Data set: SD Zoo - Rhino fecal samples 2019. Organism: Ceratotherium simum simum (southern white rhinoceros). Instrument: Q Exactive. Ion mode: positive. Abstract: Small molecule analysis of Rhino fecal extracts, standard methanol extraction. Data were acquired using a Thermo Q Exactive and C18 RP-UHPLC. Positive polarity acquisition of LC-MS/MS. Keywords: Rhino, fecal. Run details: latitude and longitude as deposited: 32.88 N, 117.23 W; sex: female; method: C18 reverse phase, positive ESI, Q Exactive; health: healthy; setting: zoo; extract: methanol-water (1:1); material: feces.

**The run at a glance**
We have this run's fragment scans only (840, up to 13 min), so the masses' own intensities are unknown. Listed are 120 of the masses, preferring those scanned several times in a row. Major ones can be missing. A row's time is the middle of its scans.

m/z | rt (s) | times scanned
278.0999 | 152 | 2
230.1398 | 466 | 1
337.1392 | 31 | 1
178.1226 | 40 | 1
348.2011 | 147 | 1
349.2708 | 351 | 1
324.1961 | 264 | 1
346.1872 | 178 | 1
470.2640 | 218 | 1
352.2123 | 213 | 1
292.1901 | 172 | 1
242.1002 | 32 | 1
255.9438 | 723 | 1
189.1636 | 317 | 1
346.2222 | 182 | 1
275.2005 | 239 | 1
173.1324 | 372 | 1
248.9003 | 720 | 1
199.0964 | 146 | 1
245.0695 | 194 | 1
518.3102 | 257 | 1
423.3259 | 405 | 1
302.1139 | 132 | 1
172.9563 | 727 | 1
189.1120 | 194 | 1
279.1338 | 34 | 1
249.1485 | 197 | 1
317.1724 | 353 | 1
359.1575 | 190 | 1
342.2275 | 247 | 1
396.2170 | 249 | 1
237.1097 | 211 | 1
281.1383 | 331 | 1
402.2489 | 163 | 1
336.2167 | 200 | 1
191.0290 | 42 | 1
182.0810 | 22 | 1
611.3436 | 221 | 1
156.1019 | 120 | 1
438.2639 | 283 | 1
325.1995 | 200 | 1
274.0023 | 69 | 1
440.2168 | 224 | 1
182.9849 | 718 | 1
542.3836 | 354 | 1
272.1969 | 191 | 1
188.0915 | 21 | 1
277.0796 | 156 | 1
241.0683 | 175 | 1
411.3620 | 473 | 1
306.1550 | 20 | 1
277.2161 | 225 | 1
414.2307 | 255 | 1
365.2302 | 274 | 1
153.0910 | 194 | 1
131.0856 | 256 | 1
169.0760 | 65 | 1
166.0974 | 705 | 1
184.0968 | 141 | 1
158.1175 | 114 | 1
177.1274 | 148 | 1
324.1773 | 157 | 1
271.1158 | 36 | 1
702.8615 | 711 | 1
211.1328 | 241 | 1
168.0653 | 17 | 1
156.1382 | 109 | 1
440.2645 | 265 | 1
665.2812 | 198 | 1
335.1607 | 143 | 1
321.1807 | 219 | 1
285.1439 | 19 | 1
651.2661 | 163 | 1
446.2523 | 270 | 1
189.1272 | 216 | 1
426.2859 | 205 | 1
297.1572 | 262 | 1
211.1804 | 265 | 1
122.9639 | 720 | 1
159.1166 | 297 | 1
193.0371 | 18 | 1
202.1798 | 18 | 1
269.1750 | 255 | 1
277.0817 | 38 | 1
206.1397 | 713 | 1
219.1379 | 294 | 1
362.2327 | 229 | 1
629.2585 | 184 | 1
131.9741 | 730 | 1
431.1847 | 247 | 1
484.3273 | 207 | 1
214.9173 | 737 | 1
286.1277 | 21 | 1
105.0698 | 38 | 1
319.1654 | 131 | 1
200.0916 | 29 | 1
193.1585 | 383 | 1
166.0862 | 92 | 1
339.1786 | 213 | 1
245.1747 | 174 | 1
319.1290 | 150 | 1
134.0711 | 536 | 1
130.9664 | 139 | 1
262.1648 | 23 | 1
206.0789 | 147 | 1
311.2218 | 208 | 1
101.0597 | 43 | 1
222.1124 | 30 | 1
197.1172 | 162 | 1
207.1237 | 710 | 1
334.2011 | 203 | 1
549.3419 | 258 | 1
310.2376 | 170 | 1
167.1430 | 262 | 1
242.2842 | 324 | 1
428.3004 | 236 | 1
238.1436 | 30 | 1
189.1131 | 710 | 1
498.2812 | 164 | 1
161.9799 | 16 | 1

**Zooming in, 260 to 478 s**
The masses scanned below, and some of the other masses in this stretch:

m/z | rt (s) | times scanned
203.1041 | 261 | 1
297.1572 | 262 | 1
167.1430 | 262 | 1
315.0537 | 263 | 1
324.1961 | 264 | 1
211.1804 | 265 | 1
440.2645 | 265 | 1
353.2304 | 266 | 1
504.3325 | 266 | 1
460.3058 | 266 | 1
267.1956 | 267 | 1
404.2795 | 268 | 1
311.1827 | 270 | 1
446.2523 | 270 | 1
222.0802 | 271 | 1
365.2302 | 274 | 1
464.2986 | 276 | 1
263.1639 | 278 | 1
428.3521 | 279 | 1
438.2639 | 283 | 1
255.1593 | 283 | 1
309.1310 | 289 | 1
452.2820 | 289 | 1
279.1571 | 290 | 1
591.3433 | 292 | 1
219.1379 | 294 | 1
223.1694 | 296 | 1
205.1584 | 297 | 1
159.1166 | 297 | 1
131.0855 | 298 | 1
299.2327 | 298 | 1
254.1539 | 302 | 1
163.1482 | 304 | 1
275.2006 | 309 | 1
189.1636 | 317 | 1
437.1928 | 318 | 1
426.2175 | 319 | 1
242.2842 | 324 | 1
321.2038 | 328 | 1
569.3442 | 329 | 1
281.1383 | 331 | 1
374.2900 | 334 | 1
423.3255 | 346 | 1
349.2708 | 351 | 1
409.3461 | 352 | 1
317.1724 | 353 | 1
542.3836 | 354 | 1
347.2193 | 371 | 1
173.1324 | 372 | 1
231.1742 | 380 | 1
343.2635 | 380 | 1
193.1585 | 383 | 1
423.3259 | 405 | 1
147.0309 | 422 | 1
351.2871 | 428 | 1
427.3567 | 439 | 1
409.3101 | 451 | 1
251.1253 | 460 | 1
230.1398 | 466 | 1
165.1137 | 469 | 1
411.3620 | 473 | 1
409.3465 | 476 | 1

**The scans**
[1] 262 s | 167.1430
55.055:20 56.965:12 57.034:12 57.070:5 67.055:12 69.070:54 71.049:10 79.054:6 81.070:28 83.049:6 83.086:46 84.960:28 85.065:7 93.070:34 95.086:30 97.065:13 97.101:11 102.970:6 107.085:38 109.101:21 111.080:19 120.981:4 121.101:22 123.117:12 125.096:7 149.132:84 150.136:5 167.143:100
Level 3: related to the [M+H-H2O]+ ion of Citronellic acid, CC(C)=CCCC(C)CC(=O)O, with +CH2 (+14.0157 Da). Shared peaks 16, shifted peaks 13. Ion formula C11H19O+. Probably one more CH2 (methylated form or homolog); the site is not known.
Peak assignments: 55.055 C4H7+ loss of C7H12O; 57.034 C3H5O+ loss of C8H14; 57.070 C4H9+ loss of C7H10O; 67.055 C5H7+ loss of C6H12O; 69.070 C5H9+ loss of C6H10O; 71.049 C4H7O+ loss of C7H12; 79.054 C6H7+ loss of C5H12O; 81.070 C6H9+ loss of C5H10O; 83.049 C5H7O+ loss of C6H12; 83.086 C6H11+ loss of C5H8O; 85.065 C5H9O+ loss of C6H10; 93.070 C7H9+ loss of C4H10O; 95.086 C7H11+ loss of C4H8O; 97.065 C6H9O+ loss of C5H10; 97.101 C7H13+ loss of C4H6O; 107.085 C8H11+ loss of C3H8O; 109.101 C8H13+ loss of C3H6O; 111.080 C7H11O+ loss of C4H8; 121.101 C9H13+ loss of C2H6O; 123.117 C9H15+ loss of C2H4O; 125.096 C8H13O+ loss of C3H6; 149.132 C11H17+ loss of H2O; 167.143 precursor

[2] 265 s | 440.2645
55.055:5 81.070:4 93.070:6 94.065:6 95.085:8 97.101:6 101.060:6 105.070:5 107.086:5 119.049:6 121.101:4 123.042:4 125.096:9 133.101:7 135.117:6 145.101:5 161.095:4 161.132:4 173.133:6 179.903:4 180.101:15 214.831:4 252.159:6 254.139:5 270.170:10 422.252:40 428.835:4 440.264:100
Best ion formula, uncertain: C23H38NO7+. Confidence 0.69.
Peak assignments: 55.055 C4H7+; 81.070 C6H9+; 93.070 C7H9+; 94.065 C6H8N+; 95.085 C7H11+; 97.101 C7H13+; 101.060 C5H9O2+; 105.070 C8H9+; 107.086 C8H11+; 119.049 C8H7O+; 121.101 C9H13+; 125.096 C8H13O+; 133.101 C10H13+; 135.117 C10H15+; 145.101 C11H13+; 161.095 C11H13O+; 161.132 C12H17+; 173.133 C13H17+; 180.101 C10H14NO2+; 252.159 C14H22NO3+ loss of C9H16O4; 254.139 C13H20NO4+ loss of C10H18O3; 270.170 C14H24NO4+ loss of C9H14O3; 440.264 precursor

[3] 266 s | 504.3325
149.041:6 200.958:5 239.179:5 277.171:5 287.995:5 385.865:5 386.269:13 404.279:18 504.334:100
Best ion formula, uncertain: C29H46NO6+. A better scan would help confirm this. Confidence 0.87.
Peak assignments: 239.179 C18H23+; 386.269 C24H36NO3+ loss of C5H10O3; 404.279 C24H38NO4+ loss of C5H8O2; 504.334 precursor

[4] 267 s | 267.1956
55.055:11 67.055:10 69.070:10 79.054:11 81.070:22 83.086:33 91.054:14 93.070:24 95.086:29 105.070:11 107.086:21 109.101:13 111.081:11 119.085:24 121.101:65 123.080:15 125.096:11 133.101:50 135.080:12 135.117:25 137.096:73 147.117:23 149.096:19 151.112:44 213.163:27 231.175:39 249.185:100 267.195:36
The ion is C16H27O3+. Confidence 1.00.
Peak assignments: 55.055 C4H7+; 67.055 C5H7+; 69.070 C5H9+ loss of C11H18O3; 79.054 C6H7+ loss of C10H20O3; 81.070 C6H9+ loss of C10H18O3; 83.086 C6H11+ loss of C10H16O3; 91.054 C7H7+ loss of C9H20O3; 93.070 C7H9+ loss of C9H18O3; 95.086 C7H11+ loss of C9H16O3; 105.070 C8H9+ loss of C8H18O3; 107.086 C8H11+ loss of C8H16O3; 109.101 C8H13+ loss of C8H14O3; 111.081 C7H11O+ loss of C9H16O2; 119.085 C9H11+ loss of C7H16O3; 121.101 C9H13+ loss of C7H14O3; 123.080 C8H11O+ loss of C8H16O2; 125.096 C8H13O+ loss of C8H14O2; 133.101 C10H13+ loss of C6H14O3; 135.080 C9H11O+ loss of C7H16O2; 135.117 C10H15+ loss of C6H12O3; 137.096 C9H13O+ loss of C7H14O2; 147.117 C11H15+ loss of C5H12O3; 149.096 C10H13O+ loss of C6H14O2; 151.112 C10H15O+ loss of C6H12O2; 213.163 C16H21+ loss of 3 H2O; 231.175 C16H23O+ loss of 2 H2O; 249.185 C16H25O2+ loss of H2O; 267.195 precursor

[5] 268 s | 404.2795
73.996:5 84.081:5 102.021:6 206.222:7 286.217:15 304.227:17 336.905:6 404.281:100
Best ion formula, uncertain: C24H38NO4+. Confidence 0.83.
Peak assignments: 84.081 C5H10N+; 286.217 C19H28NO+ loss of C5H10O3; 304.227 C19H30NO2+ loss of C5H8O2; 404.281 precursor
Structure candidates for C24H37NO4 [M+H]+, most likely first: CC(C)(C)OC(=O)N1CCC(CCCCc2ccc(C(=O)CCCO)cc2)CC1 (0.06); CC(C)(C)OC(=O)N1CC2C3CCCC3(C)CCC2C2(C)CC(CO)C(=O)C=C12 (0.03); CC(C)(C)OC(=O)N1CC2C(CCC3(C)C(CO)CCC23)C2(C)CCC(=O)C=C12 (0.03); other (0.88)

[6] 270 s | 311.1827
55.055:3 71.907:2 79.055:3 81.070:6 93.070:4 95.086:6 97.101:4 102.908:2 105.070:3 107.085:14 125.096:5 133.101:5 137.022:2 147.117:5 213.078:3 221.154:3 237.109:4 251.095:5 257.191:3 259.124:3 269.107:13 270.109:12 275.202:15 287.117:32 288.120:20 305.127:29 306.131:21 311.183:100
By mass alone: 147.117 C11H15+, 133.101 C10H13+, 125.096 C8H13O+, 107.085 C8H11+, 105.070 C8H9+, 97.101 C7H13+, 95.086 C7H11+, 93.070 C7H9+, 81.070 C6H9+, 79.055 C6H7+. No confident formula. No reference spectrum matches.

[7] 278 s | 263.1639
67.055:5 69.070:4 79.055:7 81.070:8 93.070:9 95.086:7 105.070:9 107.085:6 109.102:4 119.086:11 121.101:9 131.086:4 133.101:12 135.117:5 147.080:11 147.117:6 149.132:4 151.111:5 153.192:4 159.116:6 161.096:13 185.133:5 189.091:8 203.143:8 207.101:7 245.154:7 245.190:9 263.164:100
The ion is C16H23O3+. Confidence 1.00.
Peak assignments: 67.055 C5H7+ loss of C11H16O3; 69.070 C5H9+ loss of C11H14O3; 79.055 C6H7+ loss of C10H16O3; 81.070 C6H9+ loss of C10H14O3; 93.070 C7H9+ loss of C9H14O3; 95.086 C7H11+ loss of C9H12O3; 105.070 C8H9+ loss of C8H14O3; 107.085 C8H11+ loss of C8H12O3; 109.102 C8H13+ loss of C8H10O3; 119.086 C9H11+ loss of C7H12O3; 121.101 C9H13+ loss of C7H10O3; 131.086 C10H11+ loss of C6H12O3; 133.101 C10H13+ loss of C6H10O3; 135.117 C10H15+ loss of C6H8O3; 147.080 C10H11O+ loss of C6H12O2; 147.117 C11H15+ loss of C5H8O3; 149.132 C11H17+ loss of C5H6O3; 151.111 C10H15O+ loss of C6H8O2; 159.116 C12H15+ loss of C4H8O3; 161.096 C11H13O+ loss of C5H10O2; 185.133 C14H17+ loss of C2H6O3; 189.091 C12H13O2+ loss of C4H10O; 203.143 C14H19O+ loss of C2H4O2; 207.101 C12H15O3+ loss of C4H8; 245.154 C16H21O2+ loss of H2O; 263.164 precursor
Structure candidates for C16H24O4 [M+H-H2O]+, most likely first: CC1CCCC=CC2CC(O)CC2C(O)C=CC(=O)O1 (0.17); other (0.83)

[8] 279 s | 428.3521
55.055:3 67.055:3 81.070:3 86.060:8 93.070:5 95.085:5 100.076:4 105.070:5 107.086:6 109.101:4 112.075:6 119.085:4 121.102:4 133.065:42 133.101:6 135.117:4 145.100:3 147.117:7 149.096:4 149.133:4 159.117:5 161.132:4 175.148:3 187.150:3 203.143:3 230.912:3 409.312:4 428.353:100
The ion is C28H46NO2+. Confidence 0.99.
Peak assignments: 55.055 C4H7+; 67.055 C5H7+; 81.070 C6H9+; 86.060 C4H8NO+; 93.070 C7H9+; 95.085 C7H11+; 100.076 C5H10NO+; 105.070 C8H9+; 107.086 C8H11+; 109.101 C8H13+; 112.075 C6H10NO+; 119.085 C9H11+; 121.102 C9H13+; 133.065 C9H9O+; 133.101 C10H13+; 135.117 C10H15+; 145.100 C11H13+; 147.117 C11H15+; 149.096 C10H13O+; 149.133 C11H17+; 159.117 C12H15+; 161.132 C12H17+; 175.148 C13H19+; 203.143 C14H19O+; 428.353 precursor

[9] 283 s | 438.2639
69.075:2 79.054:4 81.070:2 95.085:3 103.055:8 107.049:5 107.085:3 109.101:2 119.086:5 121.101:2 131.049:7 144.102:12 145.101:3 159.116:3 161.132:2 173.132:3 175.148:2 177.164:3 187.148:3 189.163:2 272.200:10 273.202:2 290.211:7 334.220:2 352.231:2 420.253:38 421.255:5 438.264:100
Best ion formula, uncertain: C27H36NO4+. Confidence 0.50.
Peak assignments: 79.054 C6H7+; 81.070 C6H9+; 95.085 C7H11+; 103.055 C8H7+; 107.049 C7H7O+; 107.085 C8H11+; 109.101 C8H13+; 119.086 C9H11+; 121.101 C9H13+; 131.049 C9H7O+; 144.102 C7H14NO2+; 145.101 C11H13+; 159.116 C12H15+; 161.132 C12H17+; 173.132 C13H17+; 175.148 C13H19+; 177.164 C13H21+; 187.148 C14H19+; 189.163 C14H21+; 272.200 C18H26NO+ loss of C9H10O3; 290.211 C18H28NO2+ loss of C9H8O2; 420.253 C27H34NO3+ loss of H2O; 438.264 precursor

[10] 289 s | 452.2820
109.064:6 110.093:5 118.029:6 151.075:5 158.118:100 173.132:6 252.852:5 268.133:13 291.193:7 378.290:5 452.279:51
By mass alone: 173.132 C13H17+, 158.118 C8H16NO2+, 109.064 C7H9O+. Candidate ion formulas, none certain: C25H42NO4S+ 0.16. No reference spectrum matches.

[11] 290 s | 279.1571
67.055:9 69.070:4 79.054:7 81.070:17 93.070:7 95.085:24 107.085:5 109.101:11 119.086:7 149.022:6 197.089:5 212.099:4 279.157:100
Best ion formula, uncertain: C14H24NaO4+. Confidence 0.56.
Peak assignments: 67.055 C5H7+; 69.070 C5H9+; 79.054 C6H7+; 81.070 C6H9+ loss of C8H15NaO4; 93.070 C7H9+ loss of C7H15NaO4; 95.085 C7H11+ loss of C7H13NaO4; 107.085 C8H11+ loss of C6H13NaO4; 109.101 C8H13+ loss of C6H11NaO4; 119.086 C9H11+; 279.157 precursor

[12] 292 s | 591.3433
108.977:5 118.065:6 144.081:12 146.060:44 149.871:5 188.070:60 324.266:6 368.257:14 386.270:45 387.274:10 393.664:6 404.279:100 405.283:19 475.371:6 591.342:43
Ion C35H47N2O6+, likely [M+H]+ of C35H46N2O6; structure open. Confidence 0.74.
Peak assignments: 118.065 C8H8N+; 144.081 C10H10N+; 146.060 C9H8NO+; 188.070 C11H10NO2+; 368.257 C21H36O5+•; 386.270 C24H36NO3+; 404.279 C24H38NO4+ loss of C11H9NO2; 591.342 precursor

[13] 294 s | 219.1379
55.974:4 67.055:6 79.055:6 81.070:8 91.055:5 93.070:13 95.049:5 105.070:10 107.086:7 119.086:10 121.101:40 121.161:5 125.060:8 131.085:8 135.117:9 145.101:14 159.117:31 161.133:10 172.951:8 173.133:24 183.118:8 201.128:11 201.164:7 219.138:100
The ion is C14H19O2+. Confidence 1.00.
Peak assignments: 67.055 C5H7+ loss of C9H12O2; 79.055 C6H7+ loss of C8H12O2; 81.070 C6H9+ loss of C8H10O2; 91.055 C7H7+ loss of C7H12O2; 93.070 C7H9+ loss of C7H10O2; 95.049 C6H7O+ loss of C8H12O; 105.070 C8H9+ loss of C6H10O2; 107.086 C8H11+ loss of C6H8O2; 119.086 C9H11+ loss of C5H8O2; 121.101 C9H13+ loss of C5H6O2; 125.060 C7H9O2+ loss of C7H10; 131.085 C10H11+ loss of C4H8O2; 135.117 C10H15+ loss of C4H4O2; 145.101 C11H13+ loss of C3H6O2; 159.117 C12H15+ loss of C2H4O2; 161.133 C12H17+ loss of C2H2O2; 173.133 C13H17+ loss of CH2O2; 183.118 C14H15+ loss of 2 H2O; 201.128 C14H17O+ loss of H2O; 219.138 precursor

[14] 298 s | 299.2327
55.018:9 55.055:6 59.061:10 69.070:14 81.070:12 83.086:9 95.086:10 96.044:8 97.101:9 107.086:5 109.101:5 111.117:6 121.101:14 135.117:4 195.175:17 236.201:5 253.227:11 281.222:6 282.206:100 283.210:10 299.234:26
The ion is C16H31N2O3+. Confidence 0.99.
Peak assignments: 55.018 C3H3O+; 55.055 C4H7+; 59.061 C2H7N2+; 69.070 C5H9+; 81.070 C6H9+; 83.086 C6H11+; 95.086 C7H11+; 96.044 C5H6NO+; 97.101 C7H13+; 107.086 C8H11+ loss of C8H20N2O3; 109.101 C8H13+ loss of C8H18N2O3; 111.117 C8H15+ loss of C8H16N2O3; 121.101 C9H13+ loss of C7H18N2O3; 135.117 C10H15+ loss of C6H16N2O3; 195.175 C13H23O+ loss of C3H8N2O2; 236.201 C15H26NO+ loss of CH5NO2; 253.227 C15H29N2O+ loss of CH2O2; 281.222 C16H29N2O2+ loss of H2O; 282.206 C16H28NO3+ loss of NH3; 299.234 precursor

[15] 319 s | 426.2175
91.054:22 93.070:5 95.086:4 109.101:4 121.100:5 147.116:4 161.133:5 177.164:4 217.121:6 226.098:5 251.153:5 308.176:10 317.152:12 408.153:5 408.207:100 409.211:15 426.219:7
Ion C27H28N3O2+, likely [M+H]+ of C27H27N3O2; structure open. Confidence 0.96.
Peak assignments: 91.054 C7H7+; 93.070 C7H9+; 95.086 C7H11+; 109.101 C8H13+; 121.100 C9H13+; 147.116 C11H15+; 161.133 C12H17+; 177.164 C13H21+; 226.098 C13H12N3O+; 308.176 C19H22N3O+ loss of C8H6O; 317.152 C20H19N3O+•; 408.207 C27H26N3O+ loss of H2O; 426.219 precursor

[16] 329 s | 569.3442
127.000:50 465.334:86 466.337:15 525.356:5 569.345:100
Ion C32H50NaO7+, likely [M+Na]+ of C32H50O7; structure open. Confidence 0.97.
Peak assignments: 127.000 C3H4NaO4+; 465.334 C29H46NaO3+ loss of C3H4O4; 525.356 C31H50NaO5+ loss of CO2; 569.345 precursor

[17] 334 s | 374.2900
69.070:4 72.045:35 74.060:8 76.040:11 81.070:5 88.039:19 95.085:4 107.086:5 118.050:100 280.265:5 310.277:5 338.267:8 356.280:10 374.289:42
Ion C20H40NO5+, likely [M+H]+ of C20H39NO5; structure open. Confidence 0.88.
Peak assignments: 69.070 C5H9+; 72.045 C3H6NO+; 74.060 C3H8NO+; 76.040 C2H6NO2+; 81.070 C6H9+; 88.039 C3H6NO2+; 95.085 C7H11+; 107.086 C8H11+; 118.050 C4H8NO3+; 356.280 C20H38NO4+ loss of H2O; 374.289 precursor

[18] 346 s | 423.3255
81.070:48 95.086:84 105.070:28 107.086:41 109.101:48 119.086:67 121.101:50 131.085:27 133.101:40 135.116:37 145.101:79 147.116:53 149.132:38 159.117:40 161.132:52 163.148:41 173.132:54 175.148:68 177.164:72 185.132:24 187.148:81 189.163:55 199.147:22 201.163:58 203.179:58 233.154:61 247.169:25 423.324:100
The ion is C29H43O2+. Confidence 1.00.
Peak assignments: 81.070 C6H9+; 95.086 C7H11+; 105.070 C8H9+; 107.086 C8H11+; 109.101 C8H13+; 119.086 C9H11+; 121.101 C9H13+; 131.085 C10H11+; 133.101 C10H13+; 135.116 C10H15+; 145.101 C11H13+; 147.116 C11H15+; 149.132 C11H17+; 159.117 C12H15+; 161.132 C12H17+; 163.148 C12H19+; 173.132 C13H17+; 175.148 C13H19+; 177.164 C13H21+; 185.132 C14H17+; 187.148 C14H19+; 189.163 C14H21+; 199.147 C15H19+; 201.163 C15H21+; 203.179 C15H23+; 233.154 C15H21O2+ loss of C14H22; 247.169 C16H23O2+ loss of C13H20; 423.324 precursor

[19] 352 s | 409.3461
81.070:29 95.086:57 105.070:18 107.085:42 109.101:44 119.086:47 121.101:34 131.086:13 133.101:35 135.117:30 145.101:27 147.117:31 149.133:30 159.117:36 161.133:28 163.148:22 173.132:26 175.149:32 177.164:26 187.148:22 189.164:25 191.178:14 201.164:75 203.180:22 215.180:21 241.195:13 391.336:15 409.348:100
The ion is C29H45O+. Confidence 1.00.
Peak assignments: 81.070 C6H9+; 95.086 C7H11+; 105.070 C8H9+; 107.085 C8H11+; 109.101 C8H13+; 119.086 C9H11+; 121.101 C9H13+; 131.086 C10H11+; 133.101 C10H13+; 135.117 C10H15+; 145.101 C11H13+; 147.117 C11H15+; 149.133 C11H17+; 159.117 C12H15+; 161.133 C12H17+; 163.148 C12H19+; 173.132 C13H17+; 175.149 C13H19+; 177.164 C13H21+; 187.148 C14H19+; 189.164 C14H21+; 201.164 C15H21+; 203.180 C15H23+; 215.180 C16H23+ loss of C13H22O; 241.195 C18H25+ loss of C11H20O; 391.336 C29H43+ loss of H2O; 409.348 precursor

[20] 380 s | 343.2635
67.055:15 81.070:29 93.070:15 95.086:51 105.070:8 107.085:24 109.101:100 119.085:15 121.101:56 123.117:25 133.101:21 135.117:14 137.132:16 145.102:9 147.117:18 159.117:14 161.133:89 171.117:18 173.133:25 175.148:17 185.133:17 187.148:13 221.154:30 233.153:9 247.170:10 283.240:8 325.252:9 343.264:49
The ion is C23H35O2+. Confidence 0.98.
Peak assignments: 67.055 C5H7+; 81.070 C6H9+; 93.070 C7H9+; 95.086 C7H11+; 105.070 C8H9+; 107.085 C8H11+; 109.101 C8H13+; 119.085 C9H11+; 121.101 C9H13+; 123.117 C9H15+; 133.101 C10H13+; 135.117 C10H15+; 137.132 C10H17+; 145.102 C11H13+ loss of C12H22O2; 147.117 C11H15+ loss of C12H20O2; 159.117 C12H15+ loss of C11H20O2; 161.133 C12H17+ loss of C11H18O2; 171.117 C13H15+ loss of C10H20O2; 173.133 C13H17+ loss of C10H18O2; 175.148 C13H19+ loss of C10H16O2; 185.133 C14H17+ loss of C9H18O2; 187.148 C14H19+ loss of C9H16O2; 221.154 C14H21O2+ loss of C9H14; 247.170 C16H23O2+ loss of C7H12; 325.252 C23H33O+ loss of H2O; 343.264 precursor

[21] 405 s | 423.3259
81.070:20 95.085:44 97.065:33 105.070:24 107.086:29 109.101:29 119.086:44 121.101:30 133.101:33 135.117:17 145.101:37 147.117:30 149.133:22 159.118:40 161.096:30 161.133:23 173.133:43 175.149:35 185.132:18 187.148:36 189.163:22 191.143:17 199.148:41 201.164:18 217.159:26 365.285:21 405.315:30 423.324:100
The ion is C29H43O2+. Confidence 1.00.
Peak assignments: 81.070 C6H9+; 95.085 C7H11+; 97.065 C6H9O+; 105.070 C8H9+; 107.086 C8H11+; 109.101 C8H13+; 119.086 C9H11+; 121.101 C9H13+; 133.101 C10H13+; 135.117 C10H15+; 145.101 C11H13+; 147.117 C11H15+; 149.133 C11H17+; 159.118 C12H15+; 161.096 C11H13O+; 161.133 C12H17+; 173.133 C13H17+; 175.149 C13H19+; 185.132 C14H17+; 187.148 C14H19+; 189.163 C14H21+; 191.143 C13H19O+; 199.148 C15H19+; 201.164 C15H21+; 217.159 C15H21O+; 365.285 C26H37O+ loss of C3H6O; 405.315 C29H41O+ loss of H2O; 423.324 precursor

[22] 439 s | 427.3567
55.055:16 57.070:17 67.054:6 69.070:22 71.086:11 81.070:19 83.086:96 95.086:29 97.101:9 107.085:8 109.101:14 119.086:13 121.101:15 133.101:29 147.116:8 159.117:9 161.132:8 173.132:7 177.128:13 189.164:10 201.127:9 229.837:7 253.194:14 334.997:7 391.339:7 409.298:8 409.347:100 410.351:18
The ion is C29H47O2+. Confidence 0.98.
Peak assignments: 55.055 C4H7+; 57.070 C4H9+; 67.054 C5H7+; 69.070 C5H9+; 71.086 C5H11+; 81.070 C6H9+; 83.086 C6H11+; 95.086 C7H11+; 97.101 C7H13+; 107.085 C8H11+; 109.101 C8H13+; 119.086 C9H11+; 121.101 C9H13+; 133.101 C10H13+; 147.116 C11H15+; 159.117 C12H15+; 161.132 C12H17+; 173.132 C13H17+; 177.128 C12H17O+; 189.164 C14H21+; 201.127 C14H17O+; 253.194 C19H25+ loss of C10H22O2; 409.347 C29H45O+ loss of H2O

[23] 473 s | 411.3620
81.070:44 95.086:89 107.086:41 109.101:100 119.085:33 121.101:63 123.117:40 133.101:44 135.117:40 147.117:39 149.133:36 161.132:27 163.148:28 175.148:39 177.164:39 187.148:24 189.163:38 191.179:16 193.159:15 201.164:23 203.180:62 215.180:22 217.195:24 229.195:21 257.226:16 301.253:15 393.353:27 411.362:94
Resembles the [M+H-H2O]+ spectrum of Beta-Boswellic acid (CC1CCC2(C)CCC3(C)C(=CCC4C5(C)CCC(O)C(C)(C(=O)O)C5CCC43C)C2C1C, m/z 439.3571); the precursor differs by -CO. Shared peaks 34, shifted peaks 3. That gives C29H47O+. The link is tentative.
Peak assignments: 81.070 C6H9+; 95.086 C7H11+; 107.086 C8H11+; 109.101 C8H13+; 119.085 C9H11+; 121.101 C9H13+; 123.117 C9H15+; 133.101 C10H13+; 135.117 C10H15+; 147.117 C11H15+; 149.133 C11H17+; 161.132 C12H17+; 163.148 C12H19+; 175.148 C13H19+; 177.164 C13H21+; 187.148 C14H19+; 189.163 C14H21+; 191.179 C14H23+; 193.159 C13H21O+; 201.164 C15H21+; 203.180 C15H23+; 215.180 C16H23+ loss of C13H24O; 217.195 C16H25+ loss of C13H22O; 301.253 C21H33O+ loss of C8H14; 411.362 precursor

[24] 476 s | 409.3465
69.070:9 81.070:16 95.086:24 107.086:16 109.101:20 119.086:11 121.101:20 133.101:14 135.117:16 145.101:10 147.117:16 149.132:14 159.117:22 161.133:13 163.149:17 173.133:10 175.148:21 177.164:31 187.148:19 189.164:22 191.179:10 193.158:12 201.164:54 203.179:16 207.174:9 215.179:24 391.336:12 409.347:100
The ion is C29H45O+. Confidence 1.00.
Peak assignments: 69.070 C5H9+; 81.070 C6H9+; 95.086 C7H11+; 107.086 C8H11+; 109.101 C8H13+; 119.086 C9H11+; 121.101 C9H13+; 133.101 C10H13+; 135.117 C10H15+; 145.101 C11H13+; 147.117 C11H15+; 149.132 C11H17+; 159.117 C12H15+; 161.133 C12H17+; 163.149 C12H19+; 173.133 C13H17+; 175.148 C13H19+; 177.164 C13H21+; 187.148 C14H19+; 189.164 C14H21+; 191.179 C14H23+; 193.158 C13H21O+; 201.164 C15H21+; 203.179 C15H23+; 207.174 C14H23O+; 215.179 C16H23+ loss of C13H22O; 391.336 C29H43+ loss of H2O; 409.347 precursor

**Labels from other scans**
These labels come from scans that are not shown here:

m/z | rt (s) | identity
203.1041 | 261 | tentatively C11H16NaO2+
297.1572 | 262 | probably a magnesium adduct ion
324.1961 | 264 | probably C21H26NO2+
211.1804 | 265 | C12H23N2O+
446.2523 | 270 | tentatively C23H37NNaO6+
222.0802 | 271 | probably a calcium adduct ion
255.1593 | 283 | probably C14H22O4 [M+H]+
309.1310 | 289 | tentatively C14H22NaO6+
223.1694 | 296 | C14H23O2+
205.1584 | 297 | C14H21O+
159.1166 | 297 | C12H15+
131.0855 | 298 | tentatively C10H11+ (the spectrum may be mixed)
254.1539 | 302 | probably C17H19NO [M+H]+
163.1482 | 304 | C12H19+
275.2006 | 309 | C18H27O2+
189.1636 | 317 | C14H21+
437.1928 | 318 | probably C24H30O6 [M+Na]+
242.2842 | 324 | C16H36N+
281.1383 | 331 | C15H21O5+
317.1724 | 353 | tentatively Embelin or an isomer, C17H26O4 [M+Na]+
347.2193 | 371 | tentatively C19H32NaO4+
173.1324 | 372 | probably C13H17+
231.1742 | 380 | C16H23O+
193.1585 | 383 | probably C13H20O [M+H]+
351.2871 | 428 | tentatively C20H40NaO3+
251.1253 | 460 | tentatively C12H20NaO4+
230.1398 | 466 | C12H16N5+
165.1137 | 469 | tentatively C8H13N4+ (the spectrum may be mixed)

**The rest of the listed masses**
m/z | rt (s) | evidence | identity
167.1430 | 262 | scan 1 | C11H19O+
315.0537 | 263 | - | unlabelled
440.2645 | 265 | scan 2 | tentatively C23H38NO7+
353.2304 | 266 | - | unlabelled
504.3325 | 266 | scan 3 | tentatively C29H46NO6+
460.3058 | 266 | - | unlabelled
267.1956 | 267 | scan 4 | C16H27O3+
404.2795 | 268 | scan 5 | tentatively C24H38NO4+
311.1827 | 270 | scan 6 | unlabelled
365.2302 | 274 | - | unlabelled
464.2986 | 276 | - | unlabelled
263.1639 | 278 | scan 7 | C16H23O3+
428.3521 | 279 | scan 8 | C28H46NO2+
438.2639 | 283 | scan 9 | tentatively C27H36NO4+
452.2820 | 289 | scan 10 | unlabelled
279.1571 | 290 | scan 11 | tentatively C14H24NaO4+
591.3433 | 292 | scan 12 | probably C35H46N2O6 [M+H]+
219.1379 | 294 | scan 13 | C14H19O2+
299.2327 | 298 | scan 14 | C16H31N2O3+
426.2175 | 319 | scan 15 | probably C27H27N3O2 [M+H]+
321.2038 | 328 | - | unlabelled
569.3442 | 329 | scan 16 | probably C32H50O7 [M+Na]+
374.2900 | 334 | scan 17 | probably C20H39NO5 [M+H]+
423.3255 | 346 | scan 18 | C29H43O2+
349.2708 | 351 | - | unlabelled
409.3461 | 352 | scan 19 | C29H45O+
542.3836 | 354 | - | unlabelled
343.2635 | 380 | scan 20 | C23H35O2+
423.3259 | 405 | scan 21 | C29H43O2+
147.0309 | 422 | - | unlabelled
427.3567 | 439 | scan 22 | C29H47O2+
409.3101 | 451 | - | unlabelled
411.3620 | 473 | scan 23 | C29H47O+
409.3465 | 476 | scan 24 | C29H45O+